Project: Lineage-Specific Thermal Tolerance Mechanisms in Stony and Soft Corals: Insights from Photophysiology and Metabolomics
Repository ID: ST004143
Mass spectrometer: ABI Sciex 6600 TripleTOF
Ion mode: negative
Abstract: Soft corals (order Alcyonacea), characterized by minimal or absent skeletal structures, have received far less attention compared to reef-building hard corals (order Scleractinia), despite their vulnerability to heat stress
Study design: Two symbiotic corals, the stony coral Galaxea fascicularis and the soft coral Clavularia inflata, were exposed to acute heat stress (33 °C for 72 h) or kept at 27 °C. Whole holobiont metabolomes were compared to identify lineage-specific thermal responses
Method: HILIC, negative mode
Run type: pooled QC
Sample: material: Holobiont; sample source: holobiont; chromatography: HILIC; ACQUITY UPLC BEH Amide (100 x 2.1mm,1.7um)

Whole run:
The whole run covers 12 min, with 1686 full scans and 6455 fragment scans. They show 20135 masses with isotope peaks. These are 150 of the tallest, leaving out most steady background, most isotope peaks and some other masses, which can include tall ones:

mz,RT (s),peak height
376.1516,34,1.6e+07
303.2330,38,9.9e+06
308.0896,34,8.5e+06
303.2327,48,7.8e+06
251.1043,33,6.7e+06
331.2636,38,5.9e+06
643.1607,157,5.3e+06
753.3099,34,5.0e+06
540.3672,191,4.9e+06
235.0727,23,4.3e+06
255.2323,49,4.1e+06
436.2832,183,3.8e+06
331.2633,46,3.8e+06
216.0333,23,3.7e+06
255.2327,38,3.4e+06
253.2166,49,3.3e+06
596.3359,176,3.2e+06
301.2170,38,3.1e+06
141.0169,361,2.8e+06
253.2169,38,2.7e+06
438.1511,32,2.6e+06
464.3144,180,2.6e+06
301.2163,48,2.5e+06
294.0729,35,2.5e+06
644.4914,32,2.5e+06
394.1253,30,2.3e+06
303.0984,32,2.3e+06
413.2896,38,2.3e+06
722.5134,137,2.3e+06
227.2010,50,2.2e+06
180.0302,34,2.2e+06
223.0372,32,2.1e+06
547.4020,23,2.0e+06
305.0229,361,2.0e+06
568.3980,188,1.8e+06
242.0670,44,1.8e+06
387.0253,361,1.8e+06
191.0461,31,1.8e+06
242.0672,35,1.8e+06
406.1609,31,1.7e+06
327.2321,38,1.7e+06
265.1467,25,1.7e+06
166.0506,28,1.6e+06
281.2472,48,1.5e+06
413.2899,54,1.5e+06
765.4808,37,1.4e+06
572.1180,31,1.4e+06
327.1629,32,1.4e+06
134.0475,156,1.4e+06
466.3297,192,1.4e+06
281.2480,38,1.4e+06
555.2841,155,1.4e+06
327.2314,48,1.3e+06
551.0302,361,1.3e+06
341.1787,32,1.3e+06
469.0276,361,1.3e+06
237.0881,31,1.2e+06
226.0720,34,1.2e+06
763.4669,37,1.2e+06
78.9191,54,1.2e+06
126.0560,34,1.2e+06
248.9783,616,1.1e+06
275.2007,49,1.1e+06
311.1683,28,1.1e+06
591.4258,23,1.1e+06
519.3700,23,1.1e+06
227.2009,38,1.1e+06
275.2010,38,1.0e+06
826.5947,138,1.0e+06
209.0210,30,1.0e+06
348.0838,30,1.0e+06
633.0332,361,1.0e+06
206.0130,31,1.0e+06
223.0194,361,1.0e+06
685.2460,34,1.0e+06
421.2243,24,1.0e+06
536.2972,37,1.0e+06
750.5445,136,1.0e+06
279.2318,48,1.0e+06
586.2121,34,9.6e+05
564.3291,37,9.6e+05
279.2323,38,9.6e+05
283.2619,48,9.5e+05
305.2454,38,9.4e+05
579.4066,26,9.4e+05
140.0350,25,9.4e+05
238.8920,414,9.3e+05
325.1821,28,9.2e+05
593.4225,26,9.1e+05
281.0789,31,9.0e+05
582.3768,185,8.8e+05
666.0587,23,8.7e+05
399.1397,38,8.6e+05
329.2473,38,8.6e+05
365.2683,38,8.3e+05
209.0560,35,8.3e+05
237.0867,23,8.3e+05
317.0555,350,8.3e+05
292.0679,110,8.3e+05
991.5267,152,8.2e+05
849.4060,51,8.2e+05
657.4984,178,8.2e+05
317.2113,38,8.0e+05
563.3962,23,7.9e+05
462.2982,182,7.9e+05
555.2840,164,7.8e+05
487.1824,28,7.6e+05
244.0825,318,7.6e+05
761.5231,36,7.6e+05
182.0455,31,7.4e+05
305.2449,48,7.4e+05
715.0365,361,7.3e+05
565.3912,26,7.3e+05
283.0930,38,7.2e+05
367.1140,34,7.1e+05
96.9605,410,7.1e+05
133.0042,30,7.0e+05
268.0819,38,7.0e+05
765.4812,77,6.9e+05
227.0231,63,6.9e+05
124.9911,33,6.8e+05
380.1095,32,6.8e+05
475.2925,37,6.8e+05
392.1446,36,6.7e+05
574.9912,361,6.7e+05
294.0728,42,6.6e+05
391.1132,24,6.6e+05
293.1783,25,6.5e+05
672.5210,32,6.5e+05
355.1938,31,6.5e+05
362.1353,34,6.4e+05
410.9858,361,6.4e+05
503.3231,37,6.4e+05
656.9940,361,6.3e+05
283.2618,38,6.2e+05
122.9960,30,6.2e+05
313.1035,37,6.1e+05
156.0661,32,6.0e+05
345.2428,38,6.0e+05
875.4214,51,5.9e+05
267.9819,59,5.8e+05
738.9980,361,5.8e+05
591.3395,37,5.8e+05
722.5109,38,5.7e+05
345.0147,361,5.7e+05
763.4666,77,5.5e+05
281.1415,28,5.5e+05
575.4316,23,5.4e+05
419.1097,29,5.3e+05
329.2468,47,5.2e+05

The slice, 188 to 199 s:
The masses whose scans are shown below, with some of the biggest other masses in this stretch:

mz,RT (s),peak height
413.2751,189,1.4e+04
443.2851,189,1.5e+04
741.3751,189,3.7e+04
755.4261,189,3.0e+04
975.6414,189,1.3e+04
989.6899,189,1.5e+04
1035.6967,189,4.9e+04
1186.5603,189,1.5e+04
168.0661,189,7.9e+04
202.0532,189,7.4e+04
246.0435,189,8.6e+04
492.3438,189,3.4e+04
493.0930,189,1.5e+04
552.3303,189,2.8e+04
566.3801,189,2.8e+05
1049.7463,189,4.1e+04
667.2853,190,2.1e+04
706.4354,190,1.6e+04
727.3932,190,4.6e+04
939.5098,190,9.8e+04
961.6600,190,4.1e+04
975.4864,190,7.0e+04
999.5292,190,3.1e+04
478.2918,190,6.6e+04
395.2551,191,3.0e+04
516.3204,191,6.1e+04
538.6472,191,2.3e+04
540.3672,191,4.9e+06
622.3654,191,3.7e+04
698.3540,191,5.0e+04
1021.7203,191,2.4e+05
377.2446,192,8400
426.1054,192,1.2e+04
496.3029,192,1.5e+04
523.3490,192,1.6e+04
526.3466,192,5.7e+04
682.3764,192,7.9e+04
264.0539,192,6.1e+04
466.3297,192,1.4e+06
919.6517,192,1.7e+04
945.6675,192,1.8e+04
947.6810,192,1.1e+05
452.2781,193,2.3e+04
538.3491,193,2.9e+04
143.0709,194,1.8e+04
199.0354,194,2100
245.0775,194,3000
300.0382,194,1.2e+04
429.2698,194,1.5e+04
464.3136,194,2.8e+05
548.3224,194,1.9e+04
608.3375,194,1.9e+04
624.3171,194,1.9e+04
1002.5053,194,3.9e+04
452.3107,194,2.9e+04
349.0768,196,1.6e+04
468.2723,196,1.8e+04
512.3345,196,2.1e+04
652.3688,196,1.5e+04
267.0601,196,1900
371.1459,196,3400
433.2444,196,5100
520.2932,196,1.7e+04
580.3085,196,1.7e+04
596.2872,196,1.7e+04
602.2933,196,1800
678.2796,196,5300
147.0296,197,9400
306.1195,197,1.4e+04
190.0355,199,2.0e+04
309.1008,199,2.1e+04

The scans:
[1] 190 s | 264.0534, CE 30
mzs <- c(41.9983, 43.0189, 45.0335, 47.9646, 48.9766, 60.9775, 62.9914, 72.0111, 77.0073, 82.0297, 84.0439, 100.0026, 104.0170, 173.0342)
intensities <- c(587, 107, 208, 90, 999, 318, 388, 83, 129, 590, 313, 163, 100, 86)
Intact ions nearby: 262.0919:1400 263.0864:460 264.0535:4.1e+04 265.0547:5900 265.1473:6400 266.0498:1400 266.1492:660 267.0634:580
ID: Best ion formula, uncertain: C9H14NO6S-. This ion alone may not settle the call.
Peaks: 104.0170: C3H6NOS-; 100.0026: C3H2NO3-; 82.0297: C4H4NO-; 77.0073: C2H5OS-; 62.9914: CH3OS-; 48.9766: HOS-; 45.0335: C2H5O-; 43.0189: C2H3O-; 41.9983: CNO-

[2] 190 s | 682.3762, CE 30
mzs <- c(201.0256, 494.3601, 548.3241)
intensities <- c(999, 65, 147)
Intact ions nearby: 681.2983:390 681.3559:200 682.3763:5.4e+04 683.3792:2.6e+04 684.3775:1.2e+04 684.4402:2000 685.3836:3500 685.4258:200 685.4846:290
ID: Formula candidates: C35H56NO12- 0.13. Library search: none.

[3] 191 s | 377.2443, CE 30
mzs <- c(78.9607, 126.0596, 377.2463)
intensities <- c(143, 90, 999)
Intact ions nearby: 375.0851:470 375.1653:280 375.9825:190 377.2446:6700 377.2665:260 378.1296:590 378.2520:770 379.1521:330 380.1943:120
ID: Best ion formula, uncertain: C19H38O5P-. This ion alone may not settle the call.

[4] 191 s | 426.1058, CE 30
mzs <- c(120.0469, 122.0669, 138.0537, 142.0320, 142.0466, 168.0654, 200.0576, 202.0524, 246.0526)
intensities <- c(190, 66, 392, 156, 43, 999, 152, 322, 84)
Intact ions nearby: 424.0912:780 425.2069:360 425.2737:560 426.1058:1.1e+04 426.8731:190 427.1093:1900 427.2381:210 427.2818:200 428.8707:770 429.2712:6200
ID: Formula candidates: C15H24NO11S- 0.33. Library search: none.

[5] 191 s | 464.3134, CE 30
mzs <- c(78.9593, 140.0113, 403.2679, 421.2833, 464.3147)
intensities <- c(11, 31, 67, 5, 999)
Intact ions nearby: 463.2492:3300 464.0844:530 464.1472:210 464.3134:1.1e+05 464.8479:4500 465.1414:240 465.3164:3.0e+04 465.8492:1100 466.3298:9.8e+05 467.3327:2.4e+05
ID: Ion formula C23H47NO6P-; adduct and structure open. A better scan would help confirm this.

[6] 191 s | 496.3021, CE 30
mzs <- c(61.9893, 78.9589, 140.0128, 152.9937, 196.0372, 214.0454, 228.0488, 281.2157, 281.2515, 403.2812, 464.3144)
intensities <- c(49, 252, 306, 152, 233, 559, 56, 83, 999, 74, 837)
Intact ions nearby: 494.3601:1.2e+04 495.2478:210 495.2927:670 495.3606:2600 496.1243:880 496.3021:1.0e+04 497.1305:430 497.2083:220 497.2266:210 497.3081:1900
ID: Best ion formula, uncertain: C23H47NO8P-.

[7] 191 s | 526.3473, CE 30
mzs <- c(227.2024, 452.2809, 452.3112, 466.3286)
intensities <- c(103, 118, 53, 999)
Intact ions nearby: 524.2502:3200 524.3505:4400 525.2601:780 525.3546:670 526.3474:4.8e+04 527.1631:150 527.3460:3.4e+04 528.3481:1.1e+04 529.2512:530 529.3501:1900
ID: Precursor loses C2H4O2 to 466.3286. No formula scored well. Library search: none.

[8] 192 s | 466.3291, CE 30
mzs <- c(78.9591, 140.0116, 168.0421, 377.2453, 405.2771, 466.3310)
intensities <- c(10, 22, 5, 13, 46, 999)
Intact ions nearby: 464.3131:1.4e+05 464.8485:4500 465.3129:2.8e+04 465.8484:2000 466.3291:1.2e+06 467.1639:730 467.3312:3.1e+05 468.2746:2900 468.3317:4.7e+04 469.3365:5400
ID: Tentatively the lipid LPE O-18:0 (C23H50NO6P, [M-H]-).
Peaks: 466.3310: C23H49NO6P- (precursor); 405.2771: C21H42O5P- (C2H7NO lost); 377.2453: C19H38O5P- (C4H11NO lost); 168.0421: C4H11NO4P-; 140.0116: C2H7NO4P-; 78.9591: O3P-

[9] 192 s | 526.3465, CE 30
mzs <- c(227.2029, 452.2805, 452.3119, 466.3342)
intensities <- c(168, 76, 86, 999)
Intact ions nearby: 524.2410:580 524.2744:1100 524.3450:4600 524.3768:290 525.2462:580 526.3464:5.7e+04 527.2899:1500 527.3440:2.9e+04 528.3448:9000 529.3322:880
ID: Comes out with scan 8, and together they fit one molecule, C23H50NO6P, as [M-H]- there and [M+CH3COO]- here. Tentatively the lipid LPE O-18:0 (C23H50NO6P, [M+CH3COO]-). This ion alone may not settle the call.
Peaks: 466.3342: C23H49NO6P- (C2H4O2 lost); 452.3119: C22H47NO6P- (C3H6O2 lost); 452.2805: C21H43NO7P- (C4H10O lost); 227.2029: C14H27O2-

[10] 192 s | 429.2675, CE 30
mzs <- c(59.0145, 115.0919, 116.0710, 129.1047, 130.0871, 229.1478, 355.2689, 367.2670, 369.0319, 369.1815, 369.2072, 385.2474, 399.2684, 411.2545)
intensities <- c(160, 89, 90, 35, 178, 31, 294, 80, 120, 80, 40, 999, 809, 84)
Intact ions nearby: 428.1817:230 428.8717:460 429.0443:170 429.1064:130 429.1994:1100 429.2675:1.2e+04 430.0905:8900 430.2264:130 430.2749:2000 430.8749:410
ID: Precursor loses C2H2O3 to 355.2689. Small ions: 116.0710 C5H10NO2-, 59.0145 C2H3O2-. No formula scored well. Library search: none.

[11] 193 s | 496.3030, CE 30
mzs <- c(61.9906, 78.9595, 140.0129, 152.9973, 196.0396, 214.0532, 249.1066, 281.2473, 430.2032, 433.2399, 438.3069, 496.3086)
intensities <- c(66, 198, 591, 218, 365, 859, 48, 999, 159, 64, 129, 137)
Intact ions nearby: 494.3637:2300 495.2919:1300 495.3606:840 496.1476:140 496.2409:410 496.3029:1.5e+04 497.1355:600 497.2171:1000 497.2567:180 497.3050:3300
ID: Tentatively the lipid LPE 18:0;O (C23H48NO8P, [M-H]-).
Peaks: 496.3086: C23H47NO8P- (precursor); 433.2399: C21H38O7P-; 281.2473: C18H33O2-; 152.9973: C3H6O5P-; 78.9595: O3P-

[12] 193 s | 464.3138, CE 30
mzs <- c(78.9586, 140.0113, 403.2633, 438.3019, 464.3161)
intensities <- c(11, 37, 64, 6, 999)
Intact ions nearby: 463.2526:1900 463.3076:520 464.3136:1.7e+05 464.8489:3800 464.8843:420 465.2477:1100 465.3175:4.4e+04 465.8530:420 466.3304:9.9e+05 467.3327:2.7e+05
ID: Likely the lipid LPE O-18:1 (C23H48NO6P, [M-H]-).
Peaks: 464.3161: C23H47NO6P- (precursor); 438.3019: C21H45NO6P- (C2H2 lost); 403.2633: C21H40O5P- (C2H7NO lost); 140.0113: C2H7NO4P-; 78.9586: O3P-

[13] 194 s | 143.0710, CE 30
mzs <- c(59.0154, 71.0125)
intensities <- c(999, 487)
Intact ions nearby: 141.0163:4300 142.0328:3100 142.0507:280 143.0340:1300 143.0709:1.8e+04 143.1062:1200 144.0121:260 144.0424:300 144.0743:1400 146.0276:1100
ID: Ion formula C7H11O3-; adduct and structure open. A better scan would help confirm this. Some main peaks are unassigned, so the spectrum may be mixed.

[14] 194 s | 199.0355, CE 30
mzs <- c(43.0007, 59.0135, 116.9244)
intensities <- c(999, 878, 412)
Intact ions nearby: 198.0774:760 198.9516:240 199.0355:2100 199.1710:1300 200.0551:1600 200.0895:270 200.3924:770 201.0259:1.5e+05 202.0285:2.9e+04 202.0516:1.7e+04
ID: Best ion formula, uncertain: C7H7N2O5-. Some main peaks are unassigned, so the spectrum may be mixed.

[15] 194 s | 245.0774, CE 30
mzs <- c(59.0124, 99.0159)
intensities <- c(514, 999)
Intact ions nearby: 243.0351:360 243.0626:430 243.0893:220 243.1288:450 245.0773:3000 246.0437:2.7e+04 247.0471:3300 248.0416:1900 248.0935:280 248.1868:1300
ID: Ion formula C9H13N2O6-; adduct and structure open. A better scan would help confirm this. Some main peaks are unassigned, so the spectrum may be mixed.

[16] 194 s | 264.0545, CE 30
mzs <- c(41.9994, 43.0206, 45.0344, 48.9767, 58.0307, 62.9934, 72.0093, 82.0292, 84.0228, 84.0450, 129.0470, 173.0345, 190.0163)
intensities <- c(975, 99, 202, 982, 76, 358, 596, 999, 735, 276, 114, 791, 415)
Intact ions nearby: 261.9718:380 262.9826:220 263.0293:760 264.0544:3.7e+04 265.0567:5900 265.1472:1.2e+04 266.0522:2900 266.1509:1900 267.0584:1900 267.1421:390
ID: Best ion formula, uncertain: C9H14NO6S-. This ion alone may not settle the call.
Peaks: 190.0163: C6H8NO4S- (C3H6O2 lost); 84.0450: C4H6NO-; 82.0292: C4H4NO-; 72.0093: C2H2NO2-; 58.0307: C2H4NO-; 48.9767: HOS-; 45.0344: C2H5O-; 41.9994: CNO-

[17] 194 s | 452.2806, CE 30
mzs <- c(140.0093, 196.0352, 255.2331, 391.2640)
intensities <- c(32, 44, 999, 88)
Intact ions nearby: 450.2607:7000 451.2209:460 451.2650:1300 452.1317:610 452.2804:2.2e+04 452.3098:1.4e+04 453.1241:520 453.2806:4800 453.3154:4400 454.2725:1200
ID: Likely the lipid LPE 16:0 (C21H44NO7P, [M-H]-).
Peaks: 391.2640: C20H40O5P- (CH3NO2 lost); 255.2331: C16H31O2-

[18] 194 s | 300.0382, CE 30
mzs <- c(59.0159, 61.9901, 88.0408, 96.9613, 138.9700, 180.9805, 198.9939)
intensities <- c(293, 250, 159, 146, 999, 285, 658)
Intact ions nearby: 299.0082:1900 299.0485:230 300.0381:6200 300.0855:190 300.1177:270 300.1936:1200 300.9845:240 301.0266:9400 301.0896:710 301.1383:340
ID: Ion formula C8H14NO9S-; adduct and structure open. Likely class: Organooxygen compounds.
Peaks: 180.9805: C4H5O6S-; 138.9700: C2H3O5S-; 96.9613: HO4S-; 88.0408: C3H6NO2-

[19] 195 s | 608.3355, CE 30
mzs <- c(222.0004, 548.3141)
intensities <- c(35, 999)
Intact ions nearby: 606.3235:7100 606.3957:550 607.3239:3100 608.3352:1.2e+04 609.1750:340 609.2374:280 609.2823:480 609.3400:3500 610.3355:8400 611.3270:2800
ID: Best ion formula, uncertain: C32H51NO8P-. This ion alone may not settle the call.
Peaks: 548.3141: C30H47NO6P- (C2H4O2 lost)

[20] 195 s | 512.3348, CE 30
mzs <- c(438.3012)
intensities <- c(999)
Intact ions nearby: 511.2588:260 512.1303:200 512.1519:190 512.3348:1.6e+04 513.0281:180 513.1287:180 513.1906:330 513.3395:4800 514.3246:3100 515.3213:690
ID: Ion formula C24H51NO8P-; adduct and structure open. This ion alone may not settle the call.
Peaks: 438.3012: C21H45NO6P- (C3H6O2 lost)

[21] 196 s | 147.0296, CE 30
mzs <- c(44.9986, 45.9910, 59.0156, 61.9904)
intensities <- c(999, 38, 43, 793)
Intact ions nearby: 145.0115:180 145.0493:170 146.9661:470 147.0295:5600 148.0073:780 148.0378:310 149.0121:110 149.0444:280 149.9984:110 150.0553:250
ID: Best ion formula, uncertain: C5H7O5-.
Peaks: 44.9986: CHO2-

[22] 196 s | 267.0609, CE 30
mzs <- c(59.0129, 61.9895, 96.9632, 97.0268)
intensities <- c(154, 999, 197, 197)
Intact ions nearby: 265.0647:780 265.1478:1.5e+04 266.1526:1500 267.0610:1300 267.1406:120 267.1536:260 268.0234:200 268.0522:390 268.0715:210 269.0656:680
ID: Best ion formula, uncertain: C11H11N2O6-.
Peaks: 59.0129: C2H3O2-

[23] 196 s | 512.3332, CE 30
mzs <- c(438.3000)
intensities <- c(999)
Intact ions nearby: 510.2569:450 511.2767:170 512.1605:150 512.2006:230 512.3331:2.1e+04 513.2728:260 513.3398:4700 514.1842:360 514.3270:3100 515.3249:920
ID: Ion formula C24H51NO8P-; adduct and structure open. This ion alone may not settle the call.
Peaks: 438.3000: C21H45NO6P- (C3H6O2 lost)

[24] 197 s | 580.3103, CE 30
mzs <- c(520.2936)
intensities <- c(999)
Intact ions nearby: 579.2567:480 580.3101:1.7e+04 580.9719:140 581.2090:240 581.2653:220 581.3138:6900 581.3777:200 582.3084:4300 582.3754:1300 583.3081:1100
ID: Best ion formula, uncertain: C26H53ClNNaO7P-. This ion alone may not settle the call.
Peaks: 520.2936: C24H49ClNNaO5P- (C2H4O2 lost)

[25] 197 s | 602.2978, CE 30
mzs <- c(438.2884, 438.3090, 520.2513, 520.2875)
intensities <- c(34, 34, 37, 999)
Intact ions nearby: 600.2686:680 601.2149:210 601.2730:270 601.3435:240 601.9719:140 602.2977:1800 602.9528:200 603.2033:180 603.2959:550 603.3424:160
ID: Formula candidates: C25H48NO15- 0.28. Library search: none.

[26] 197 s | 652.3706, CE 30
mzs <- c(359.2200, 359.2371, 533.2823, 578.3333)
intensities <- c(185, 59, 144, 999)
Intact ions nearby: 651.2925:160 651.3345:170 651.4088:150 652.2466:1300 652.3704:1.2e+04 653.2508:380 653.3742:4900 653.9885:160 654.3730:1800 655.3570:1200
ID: Best ion formula, uncertain: C34H54NO11-.
Peaks: 578.3333: C31H48NO9- (C3H6O2 lost); 359.2200: C22H31O4-

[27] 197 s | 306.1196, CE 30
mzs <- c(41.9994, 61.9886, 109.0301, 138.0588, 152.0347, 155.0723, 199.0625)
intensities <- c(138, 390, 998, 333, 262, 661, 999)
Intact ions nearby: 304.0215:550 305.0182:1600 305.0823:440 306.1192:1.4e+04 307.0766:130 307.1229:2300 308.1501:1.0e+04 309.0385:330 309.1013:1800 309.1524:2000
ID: Formula candidates: C12H20NO8- 0.74; C13H24NO3S2- 0.09. Assuming C12H20NO8-: fragments: 199.0625 C9H11O5-, 155.0723 C8H11O3-, 152.0347 C7H6NO3-, 109.0301 C6H5O2-, 41.9994 CNO-. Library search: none.

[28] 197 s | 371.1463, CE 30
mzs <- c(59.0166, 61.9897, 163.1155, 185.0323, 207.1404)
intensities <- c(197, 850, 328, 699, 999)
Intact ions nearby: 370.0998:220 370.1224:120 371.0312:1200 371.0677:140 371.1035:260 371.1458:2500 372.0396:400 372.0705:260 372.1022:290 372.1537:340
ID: Formula candidates: C17H27N2O3S2- 0.20. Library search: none.

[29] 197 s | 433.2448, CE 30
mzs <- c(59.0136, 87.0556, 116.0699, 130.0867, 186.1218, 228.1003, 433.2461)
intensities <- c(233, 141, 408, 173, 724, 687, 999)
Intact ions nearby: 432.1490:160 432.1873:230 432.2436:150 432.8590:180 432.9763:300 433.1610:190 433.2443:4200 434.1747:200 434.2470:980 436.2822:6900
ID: Small ions: 87.0556 C3H7N2O-, 59.0136 C2H3O2-. No formula scored well. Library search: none.

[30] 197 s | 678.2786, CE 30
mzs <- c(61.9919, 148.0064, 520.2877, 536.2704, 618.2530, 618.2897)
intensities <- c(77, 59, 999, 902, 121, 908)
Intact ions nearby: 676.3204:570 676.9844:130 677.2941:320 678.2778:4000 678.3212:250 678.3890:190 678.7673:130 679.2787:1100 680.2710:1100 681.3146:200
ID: Formula candidates: C42H42ClFNO4- 0.15. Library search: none.

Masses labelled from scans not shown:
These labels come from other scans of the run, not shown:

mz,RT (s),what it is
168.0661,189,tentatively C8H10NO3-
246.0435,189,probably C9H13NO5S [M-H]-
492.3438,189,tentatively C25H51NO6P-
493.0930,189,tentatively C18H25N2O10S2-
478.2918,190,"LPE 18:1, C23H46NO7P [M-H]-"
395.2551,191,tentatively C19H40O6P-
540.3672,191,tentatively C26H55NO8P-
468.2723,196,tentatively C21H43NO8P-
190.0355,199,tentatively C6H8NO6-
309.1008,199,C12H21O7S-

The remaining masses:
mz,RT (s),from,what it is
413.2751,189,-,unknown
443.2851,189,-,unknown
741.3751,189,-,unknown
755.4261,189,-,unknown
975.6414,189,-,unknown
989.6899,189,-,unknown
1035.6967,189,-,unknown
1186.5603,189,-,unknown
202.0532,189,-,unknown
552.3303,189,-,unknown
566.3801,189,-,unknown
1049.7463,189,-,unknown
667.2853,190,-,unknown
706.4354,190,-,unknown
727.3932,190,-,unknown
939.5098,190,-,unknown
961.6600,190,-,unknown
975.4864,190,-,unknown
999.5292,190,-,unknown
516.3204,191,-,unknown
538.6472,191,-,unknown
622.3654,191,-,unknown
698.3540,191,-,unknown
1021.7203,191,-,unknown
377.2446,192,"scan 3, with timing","C19H38O5P-, probably an in-source fragment of the molecule that gives 466.3297 (tentatively LPE O-18:0)"
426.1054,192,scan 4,unknown
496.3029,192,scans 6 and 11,"tentatively LPE 18:0;O, C23H48NO8P [M-H]-"
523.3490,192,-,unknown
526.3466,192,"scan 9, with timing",probably [M+CH3COO]- of the molecule that gives 466.3297 (tentatively LPE O-18:0)
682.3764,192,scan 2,unknown
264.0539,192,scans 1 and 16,tentatively C9H14NO6S-
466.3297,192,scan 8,"tentatively LPE O-18:0, C23H50NO6P [M-H]-"
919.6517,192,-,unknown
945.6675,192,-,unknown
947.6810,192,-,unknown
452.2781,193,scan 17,"likely LPE 16:0, C21H44NO7P [M-H]-"
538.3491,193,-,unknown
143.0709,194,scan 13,probably C7H11O3- (the spectrum may be mixed)
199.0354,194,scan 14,tentatively C7H7N2O5- (the spectrum may be mixed)
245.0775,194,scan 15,probably C9H13N2O6- (the spectrum may be mixed)
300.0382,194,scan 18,C8H14NO9S-
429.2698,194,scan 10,unknown
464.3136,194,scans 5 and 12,"likely LPE O-18:1, C23H48NO6P [M-H]-"
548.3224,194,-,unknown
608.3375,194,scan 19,tentatively C32H51NO8P-
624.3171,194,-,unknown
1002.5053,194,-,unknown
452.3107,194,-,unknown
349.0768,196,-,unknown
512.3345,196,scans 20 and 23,probably C24H51NO8P-
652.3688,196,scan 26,tentatively C34H54NO11-
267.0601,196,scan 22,tentatively C11H11N2O6-
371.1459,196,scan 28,unknown
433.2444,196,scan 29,unknown
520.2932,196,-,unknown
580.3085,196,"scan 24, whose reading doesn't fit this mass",unknown
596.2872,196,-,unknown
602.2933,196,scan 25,unknown
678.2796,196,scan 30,unknown
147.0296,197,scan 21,tentatively C5H7O5-
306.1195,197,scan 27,unknown

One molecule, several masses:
- At 192 s, 3 masses probably come from one molecule, tentatively LPE O-18:0 (C23H50NO6P): 466.3297 [M-H]-, 526.3466 [M+CH3COO]- and 377.2446 fragment.